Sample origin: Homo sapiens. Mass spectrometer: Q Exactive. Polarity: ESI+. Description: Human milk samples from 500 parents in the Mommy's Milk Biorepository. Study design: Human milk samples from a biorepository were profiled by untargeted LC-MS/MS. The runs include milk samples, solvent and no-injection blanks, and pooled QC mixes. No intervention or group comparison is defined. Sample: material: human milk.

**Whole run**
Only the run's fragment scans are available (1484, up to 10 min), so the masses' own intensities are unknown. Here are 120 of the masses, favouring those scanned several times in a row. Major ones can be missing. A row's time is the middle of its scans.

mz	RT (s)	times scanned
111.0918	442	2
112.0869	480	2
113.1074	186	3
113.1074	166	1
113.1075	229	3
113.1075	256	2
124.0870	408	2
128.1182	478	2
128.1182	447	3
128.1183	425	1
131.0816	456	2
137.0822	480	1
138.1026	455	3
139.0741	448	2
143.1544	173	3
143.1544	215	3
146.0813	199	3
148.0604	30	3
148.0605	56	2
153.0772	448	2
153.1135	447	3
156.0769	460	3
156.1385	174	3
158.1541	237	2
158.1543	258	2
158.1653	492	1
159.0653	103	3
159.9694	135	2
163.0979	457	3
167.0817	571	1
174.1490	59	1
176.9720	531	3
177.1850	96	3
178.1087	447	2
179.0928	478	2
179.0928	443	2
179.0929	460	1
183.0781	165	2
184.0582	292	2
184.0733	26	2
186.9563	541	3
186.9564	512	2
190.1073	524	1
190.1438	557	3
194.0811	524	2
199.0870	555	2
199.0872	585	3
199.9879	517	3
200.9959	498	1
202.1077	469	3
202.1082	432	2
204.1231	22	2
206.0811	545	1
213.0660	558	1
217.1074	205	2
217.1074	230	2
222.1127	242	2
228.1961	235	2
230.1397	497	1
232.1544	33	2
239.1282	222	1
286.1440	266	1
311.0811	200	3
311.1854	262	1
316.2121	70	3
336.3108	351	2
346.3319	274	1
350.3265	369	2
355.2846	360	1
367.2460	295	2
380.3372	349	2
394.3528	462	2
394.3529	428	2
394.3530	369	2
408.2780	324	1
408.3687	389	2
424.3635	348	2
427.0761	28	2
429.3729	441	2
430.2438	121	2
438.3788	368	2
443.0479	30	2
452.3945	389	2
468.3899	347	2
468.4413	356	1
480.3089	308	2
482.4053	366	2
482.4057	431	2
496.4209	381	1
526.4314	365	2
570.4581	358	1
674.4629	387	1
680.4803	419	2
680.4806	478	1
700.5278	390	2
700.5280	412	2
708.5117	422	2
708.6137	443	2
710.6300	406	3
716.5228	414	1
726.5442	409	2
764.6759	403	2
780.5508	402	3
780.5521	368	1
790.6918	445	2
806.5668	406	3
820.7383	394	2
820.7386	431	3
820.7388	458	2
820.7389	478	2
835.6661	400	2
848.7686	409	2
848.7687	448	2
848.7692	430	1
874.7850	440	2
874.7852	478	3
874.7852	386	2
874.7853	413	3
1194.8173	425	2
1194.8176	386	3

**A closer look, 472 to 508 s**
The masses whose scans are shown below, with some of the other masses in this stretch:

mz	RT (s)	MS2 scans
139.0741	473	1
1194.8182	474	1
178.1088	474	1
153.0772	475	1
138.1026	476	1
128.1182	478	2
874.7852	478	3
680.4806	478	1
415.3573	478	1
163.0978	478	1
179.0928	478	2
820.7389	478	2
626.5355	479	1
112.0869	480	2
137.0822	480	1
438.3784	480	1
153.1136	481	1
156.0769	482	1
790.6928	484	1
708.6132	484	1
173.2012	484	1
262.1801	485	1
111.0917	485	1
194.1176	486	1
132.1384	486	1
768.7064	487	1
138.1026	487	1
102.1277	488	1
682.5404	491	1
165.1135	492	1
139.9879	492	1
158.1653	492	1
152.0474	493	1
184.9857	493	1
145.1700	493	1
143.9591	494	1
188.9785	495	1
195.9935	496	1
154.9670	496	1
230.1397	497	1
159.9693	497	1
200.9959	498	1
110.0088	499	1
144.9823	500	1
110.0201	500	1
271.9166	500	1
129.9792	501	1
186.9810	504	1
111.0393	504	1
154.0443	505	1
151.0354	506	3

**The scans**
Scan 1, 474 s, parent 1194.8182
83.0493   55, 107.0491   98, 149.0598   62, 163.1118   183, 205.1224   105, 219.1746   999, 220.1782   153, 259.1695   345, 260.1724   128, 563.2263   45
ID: Tentatively Antioxidant 1010, CC(C)(C)c1cc(CCC(=O)OCC(COC(=O)CCc2cc(C(C)(C)C)c(O)c(C(C)(C)C)c2)(COC(=O)CCc2cc(C(C)(C)C)c(O)c(C(C)(C)C)c2)COC(=O)CCc2cc(C(C)(C)C)c(O)c(C(C)(C)C)c2)cc(C(C)(C)C)c1O or a related isomer (C73H108O12, [M+NH4]+).
Peak assignments:
259.1695: C17H23O2+
219.1746: C15H23O+
205.1224: C13H17O2+
163.1118: C11H15O+
149.0598: C9H9O2+
107.0491: C7H7O+
83.0493: C5H7O+
Ranked candidates for C73H108O12 [M+NH4]+:
0.45 Antioxidant 1010, CC(C)(C)c1cc(CCC(=O)OCC(COC(=O)CCc2cc(C(C)(C)C)c(O)c(C(C)(C)C)c2)(COC(=O)CCc2cc(C(C)(C)C)c(O)c(C(C)(C)C)c2)COC(=O)CCc2cc(C(C)(C)C)c(O)c(C(C)(C)C)c2)cc(C(C)(C)C)c1O
0.55 other

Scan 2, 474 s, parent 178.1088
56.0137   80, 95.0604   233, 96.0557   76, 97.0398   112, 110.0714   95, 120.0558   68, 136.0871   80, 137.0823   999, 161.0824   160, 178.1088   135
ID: Ion formula C8H12N5+; adduct and structure open.
Peak assignments:
178.1088: C8H12N5+ precursor
161.0824: C8H9N4+ (loss of NH3)
137.0823: C6H9N4+ (loss of C2H3N)
136.0871: C7H10N3+ (loss of CH2N2)
120.0558: C6H6N3+ (loss of C2H6N2)
110.0714: C5H8N3+ (loss of C3H4N2)
96.0557: C4H6N3+ (loss of C4H6N2)
95.0604: C5H7N2+ (loss of C3H5N3)

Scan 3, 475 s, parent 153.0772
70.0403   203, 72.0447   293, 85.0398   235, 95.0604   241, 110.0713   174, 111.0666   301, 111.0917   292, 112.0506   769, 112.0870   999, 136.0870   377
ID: Best ion formula, uncertain: C6H9N4O+.
Peak assignments:
112.0506: C4H6N3O+ (loss of C2H3N)
111.0666: C4H7N4+ (loss of C2H2O)
110.0713: C5H8N3+ (loss of HNCO)
95.0604: C5H7N2+ (loss of CH2N2O)
85.0398: C3H5N2O+ (loss of C3H4N2)
72.0447: C3H6NO+ (loss of C3H3N3)

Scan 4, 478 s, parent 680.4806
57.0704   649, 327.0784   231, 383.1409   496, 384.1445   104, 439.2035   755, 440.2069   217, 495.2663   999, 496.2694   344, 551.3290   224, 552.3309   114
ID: C42H67NO4P+; most likely C42H63O4P as [M+NH4]+. No structure assigned. Class: Organic phosphoric acids and derivatives.
Peak assignments:
551.3290: C34H48O4P+
495.2663: C30H40O4P+
439.2035: C26H32O4P+
383.1409: C22H24O4P+
327.0784: C18H16O4P+
57.0704: C4H9+

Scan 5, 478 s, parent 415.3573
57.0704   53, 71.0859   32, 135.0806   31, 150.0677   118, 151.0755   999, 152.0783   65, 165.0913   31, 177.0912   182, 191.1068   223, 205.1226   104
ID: Best ion formula, uncertain: C28H47O2+. Class: Prenol lipids.
Peak assignments:
205.1226: C13H17O2+
191.1068: C12H15O2+
177.0912: C11H13O2+
151.0755: C9H11O2+
150.0677: C9H10O2+•
57.0704: C4H9+
Ranked candidates for C28H46O2 [M+H]+:
0.28 CC(C)=CCCC(C)CCCC(C)CCCC1(C)CCc2cc(O)c(C)c(C)c2O1
0.13 CC(C)=CCCC(C)CCCC(C)CCCC1(C)CCc2c(C)c(O)cc(C)c2O1
0.59 other

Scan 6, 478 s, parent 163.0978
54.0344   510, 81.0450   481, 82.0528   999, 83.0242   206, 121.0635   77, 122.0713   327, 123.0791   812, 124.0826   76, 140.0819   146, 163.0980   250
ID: Ion formula C8H11N4+; adduct and structure open.
Peak assignments:
163.0980: C8H11N4+ precursor
123.0791: C6H9N3+•
122.0713: C6H8N3+ (loss of C2H3N)
81.0450: C4H5N2+ (loss of C4H6N2)
54.0344: C3H4N+

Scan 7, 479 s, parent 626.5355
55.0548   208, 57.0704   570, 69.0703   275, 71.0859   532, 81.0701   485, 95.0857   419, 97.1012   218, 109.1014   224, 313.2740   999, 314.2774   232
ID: C37H72NO6+; most likely C37H68O6 as [M+NH4]+. No structure assigned. Class: Glycerolipids.
Peak assignments:
313.2740: C19H37O3+
109.1014: C8H13+
97.1012: C7H13+
95.0857: C7H11+
81.0701: C6H9+
71.0859: C5H11+
69.0703: C5H9+
57.0704: C4H9+
55.0548: C4H7+

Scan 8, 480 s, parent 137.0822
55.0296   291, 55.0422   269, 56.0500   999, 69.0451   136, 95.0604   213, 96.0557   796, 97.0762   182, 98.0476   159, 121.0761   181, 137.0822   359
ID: Ion formula C6H9N4+; adduct and structure open.
Peak assignments:
137.0822: C6H9N4+ precursor
97.0762: C5H9N2+ (loss of CN2)
96.0557: C4H6N3+ (loss of C2H3N)
95.0604: C5H7N2+ (loss of CH2N2)
69.0451: C3H5N2+ (loss of C3H4N2)
56.0500: C3H6N+ (loss of C3H3N3)
55.0296: C2H3N2+ (loss of C4H6N2)

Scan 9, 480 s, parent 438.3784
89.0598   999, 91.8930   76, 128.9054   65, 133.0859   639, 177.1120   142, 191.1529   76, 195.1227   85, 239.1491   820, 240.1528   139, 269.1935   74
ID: C23H52NO6+; most likely C23H48O6 as [M+NH4]+. No structure assigned. Class: Organooxygen compounds.
Peak assignments:
239.1491: C10H23O6+
195.1227: C8H19O5+
Ranked candidates for C23H48O6 [M+NH4]+:
0.13 2-[2-[2-[2-(2-tridecoxyethoxy)ethoxy]ethoxy]ethoxy]ethanol, CCCCCCCCCCCCCOCCOCCOCCOCCOCCO
0.08 CCCCCCCCCCCC(C)OCCOCCOCCOCCOCCO (in silico)
0.03 CCCCCCCC(CCCCC)OCCOCCOCCOCCOCCO
0.76 other

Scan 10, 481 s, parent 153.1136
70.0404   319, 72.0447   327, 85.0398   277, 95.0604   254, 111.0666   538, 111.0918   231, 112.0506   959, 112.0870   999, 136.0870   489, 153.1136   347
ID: Ion formula C7H13N4+; adduct and structure open.
Peak assignments:
153.1136: C7H13N4+ precursor
136.0870: C7H10N3+ (loss of NH3)
112.0870: C5H10N3+ (loss of C2H3N)
111.0918: C6H11N2+ (loss of CH2N2)
111.0666: C4H7N4+ (loss of C3H6)
95.0604: C5H7N2+ (loss of C2H6N2)

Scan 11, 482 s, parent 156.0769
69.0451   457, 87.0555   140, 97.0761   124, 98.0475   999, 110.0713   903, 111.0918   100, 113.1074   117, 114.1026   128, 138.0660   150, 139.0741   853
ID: Likely histidine, NC(Cc1c[nH]cn1)C(=O)O (C6H9N3O2, [M+H]+).
Peak assignments:
139.0741: C6H9N3O+•
138.0660: C6H8N3O+ (loss of H2O)
110.0713: C5H8N3+ histidine immonium
97.0761: C5H9N2+ (loss of CHNO2)
87.0555: C3H7N2O+ (loss of C3H3NO)
69.0451: C3H5N2+ (loss of C3H5NO2)
Ranked candidates for C6H9N3O2 [M+H]+:
0.76 histidine, NC(Cc1c[nH]cn1)C(=O)O
0.24 other

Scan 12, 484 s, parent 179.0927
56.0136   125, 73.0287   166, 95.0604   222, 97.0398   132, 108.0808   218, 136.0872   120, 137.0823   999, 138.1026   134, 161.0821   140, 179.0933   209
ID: Best ion formula, uncertain: C8H11N4O+.
Peak assignments:
179.0933: C8H11N4O+ precursor
161.0821: C8H9N4+ (loss of H2O)
137.0823: C6H9N4+ (loss of C2H2O)
136.0872: C7H10N3+ (loss of HNCO)
108.0808: C7H10N+ (loss of CHN3O)
97.0398: C4H5N2O+ (loss of C4H6N2)
95.0604: C5H7N2+ (loss of C3H4N2O)
56.0136: C2H2NO+

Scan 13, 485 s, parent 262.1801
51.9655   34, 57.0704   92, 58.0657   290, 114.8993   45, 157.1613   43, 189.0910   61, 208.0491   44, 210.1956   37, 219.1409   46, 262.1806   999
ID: C16H24NO2+; most likely C16H23NO2 as [M+H]+. No structure assigned. This scan alone may not settle the call.
Peak assignments:
262.1806: C16H24NO2+ precursor
189.0910: C12H13O2+ (loss of C4H11N)
58.0657: C3H8N+
57.0704: C4H9+

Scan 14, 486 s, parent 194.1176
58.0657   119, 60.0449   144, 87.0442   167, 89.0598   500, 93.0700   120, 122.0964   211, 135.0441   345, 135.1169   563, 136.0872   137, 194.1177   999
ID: Ion formula C11H16NO2+; adduct and structure open. This scan alone may not settle the call.
Peak assignments:
194.1177: C11H16NO2+ precursor
135.1169: C10H15+ (loss of CHNO2)
135.0441: C8H7O2+ (loss of C3H9N)
122.0964: C8H12N+ (loss of C3H4O2)
93.0700: C7H9+
87.0442: C4H7O2+
60.0449: C2H6NO+
58.0657: C3H8N+

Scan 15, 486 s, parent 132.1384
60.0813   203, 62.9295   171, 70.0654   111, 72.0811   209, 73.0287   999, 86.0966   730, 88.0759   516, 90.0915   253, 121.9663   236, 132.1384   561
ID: C7H18NO+; most likely C7H17NO as [M+H]+. No structure assigned.
Peak assignments:
132.1384: C7H18NO+ precursor
90.0915: C4H12NO+ (loss of C3H6)
88.0759: C4H10NO+ (loss of C3H8)
86.0966: C5H12N+ (loss of C2H6O)
72.0811: C4H10N+ (loss of C3H8O)
70.0654: C4H8N+
60.0813: C3H10N+ (loss of C4H8O)

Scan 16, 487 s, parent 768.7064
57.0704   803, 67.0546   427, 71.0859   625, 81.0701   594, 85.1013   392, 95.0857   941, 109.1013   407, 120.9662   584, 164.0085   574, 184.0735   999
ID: Formula only (level 4): ion C47H94NO6+; adduct uncertain.
Peak assignments:
109.1013: C8H13+
95.0857: C7H11+
85.1013: C6H13+
81.0701: C6H9+
71.0859: C5H11+
67.0546: C5H7+
57.0704: C4H9+

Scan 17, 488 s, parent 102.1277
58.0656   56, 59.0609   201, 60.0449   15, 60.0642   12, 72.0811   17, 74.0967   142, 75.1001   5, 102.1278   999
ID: Ion formula C6H16N+; adduct and structure open.

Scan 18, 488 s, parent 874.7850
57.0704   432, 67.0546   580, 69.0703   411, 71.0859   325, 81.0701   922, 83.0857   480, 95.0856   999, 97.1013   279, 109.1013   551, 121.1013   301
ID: Best ion formula, uncertain: C55H104NO6+.
Peak assignments:
121.1013: C9H13+
109.1013: C8H13+
97.1013: C7H13+
95.0856: C7H11+
83.0857: C6H11+
81.0701: C6H9+
71.0859: C5H11+
69.0703: C5H9+
67.0546: C5H7+
57.0704: C4H9+

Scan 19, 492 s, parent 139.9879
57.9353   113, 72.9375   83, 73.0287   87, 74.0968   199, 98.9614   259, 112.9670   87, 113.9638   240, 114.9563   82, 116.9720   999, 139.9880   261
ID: Reads as inorganic or metal-containing ion.

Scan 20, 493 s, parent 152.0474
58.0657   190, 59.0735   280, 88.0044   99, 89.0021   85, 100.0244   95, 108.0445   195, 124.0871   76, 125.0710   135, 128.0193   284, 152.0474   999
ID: Best ion formula, uncertain: C6H11KNO+. Another ion of the same compound would help confirm this.

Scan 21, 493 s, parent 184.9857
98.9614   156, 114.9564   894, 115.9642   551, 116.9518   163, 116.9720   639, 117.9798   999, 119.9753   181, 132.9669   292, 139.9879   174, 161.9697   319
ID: Reads as inorganic or metal-containing ion.

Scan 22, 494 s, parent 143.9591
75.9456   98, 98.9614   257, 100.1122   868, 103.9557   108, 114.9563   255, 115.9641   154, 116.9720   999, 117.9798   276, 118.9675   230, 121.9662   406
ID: Reads as inorganic or metal-containing ion.

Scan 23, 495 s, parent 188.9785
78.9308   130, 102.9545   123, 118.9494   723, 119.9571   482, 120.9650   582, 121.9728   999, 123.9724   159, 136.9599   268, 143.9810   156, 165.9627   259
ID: Reads as inorganic or metal-containing ion.

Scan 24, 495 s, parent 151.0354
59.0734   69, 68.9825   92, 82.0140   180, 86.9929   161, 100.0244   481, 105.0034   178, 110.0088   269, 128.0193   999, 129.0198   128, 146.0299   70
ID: Probably not a sample metabolite as such: magnesium adduct ion, MgC5H7N2O2+.

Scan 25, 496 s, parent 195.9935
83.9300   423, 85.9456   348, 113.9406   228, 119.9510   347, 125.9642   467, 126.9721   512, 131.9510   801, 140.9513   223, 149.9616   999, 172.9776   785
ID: Reads as inorganic or metal-containing ion.

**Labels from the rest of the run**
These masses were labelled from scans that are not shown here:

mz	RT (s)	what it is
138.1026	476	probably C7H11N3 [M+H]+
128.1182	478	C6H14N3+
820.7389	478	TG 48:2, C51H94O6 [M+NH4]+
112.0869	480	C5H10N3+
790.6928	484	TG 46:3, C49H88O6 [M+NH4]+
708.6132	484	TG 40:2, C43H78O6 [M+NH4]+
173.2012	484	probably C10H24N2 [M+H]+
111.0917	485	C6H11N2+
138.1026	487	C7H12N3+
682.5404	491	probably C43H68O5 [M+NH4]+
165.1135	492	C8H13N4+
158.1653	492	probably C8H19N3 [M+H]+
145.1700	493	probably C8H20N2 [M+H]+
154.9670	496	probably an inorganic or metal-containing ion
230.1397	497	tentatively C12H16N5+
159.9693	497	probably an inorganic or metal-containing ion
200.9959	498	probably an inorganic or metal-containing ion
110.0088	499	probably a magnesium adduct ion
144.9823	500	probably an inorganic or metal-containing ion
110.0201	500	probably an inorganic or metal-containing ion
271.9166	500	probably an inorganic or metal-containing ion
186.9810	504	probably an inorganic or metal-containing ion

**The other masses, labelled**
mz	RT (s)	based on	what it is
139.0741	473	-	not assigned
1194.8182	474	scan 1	tentatively Antioxidant 1010 or an isomer, C73H108O12 [M+NH4]+, usually a lab contaminant
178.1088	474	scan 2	C8H12N5+
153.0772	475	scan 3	tentatively C6H9N4O+
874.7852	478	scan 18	tentatively C55H104NO6+
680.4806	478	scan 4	probably C42H63O4P [M+NH4]+
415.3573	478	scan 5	tentatively C28H47O2+
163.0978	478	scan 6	C8H11N4+
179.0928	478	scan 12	tentatively C8H11N4O+
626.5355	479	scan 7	probably C37H68O6 [M+NH4]+
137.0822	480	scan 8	C6H9N4+
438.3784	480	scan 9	probably C23H48O6 [M+NH4]+
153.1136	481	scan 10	C7H13N4+
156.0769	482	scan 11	likely histidine, C6H9N3O2 [M+H]+
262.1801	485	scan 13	probably C16H23NO2 [M+H]+
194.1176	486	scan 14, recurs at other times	probably C11H16NO2+ (perhaps background, or a peak's tail)
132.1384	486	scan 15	probably C7H17NO [M+H]+
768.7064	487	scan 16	C47H94NO6+
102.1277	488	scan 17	probably C6H16N+
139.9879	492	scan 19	probably an inorganic or metal-containing ion
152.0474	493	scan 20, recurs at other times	tentatively C6H11KNO+ (perhaps background, or a peak's tail)
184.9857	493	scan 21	probably an inorganic or metal-containing ion
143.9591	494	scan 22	probably an inorganic or metal-containing ion
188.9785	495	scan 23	probably an inorganic or metal-containing ion
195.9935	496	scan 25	probably an inorganic or metal-containing ion
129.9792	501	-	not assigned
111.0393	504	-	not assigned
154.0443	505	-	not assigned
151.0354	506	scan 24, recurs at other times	probably a magnesium adduct ion (perhaps background, or a peak's tail)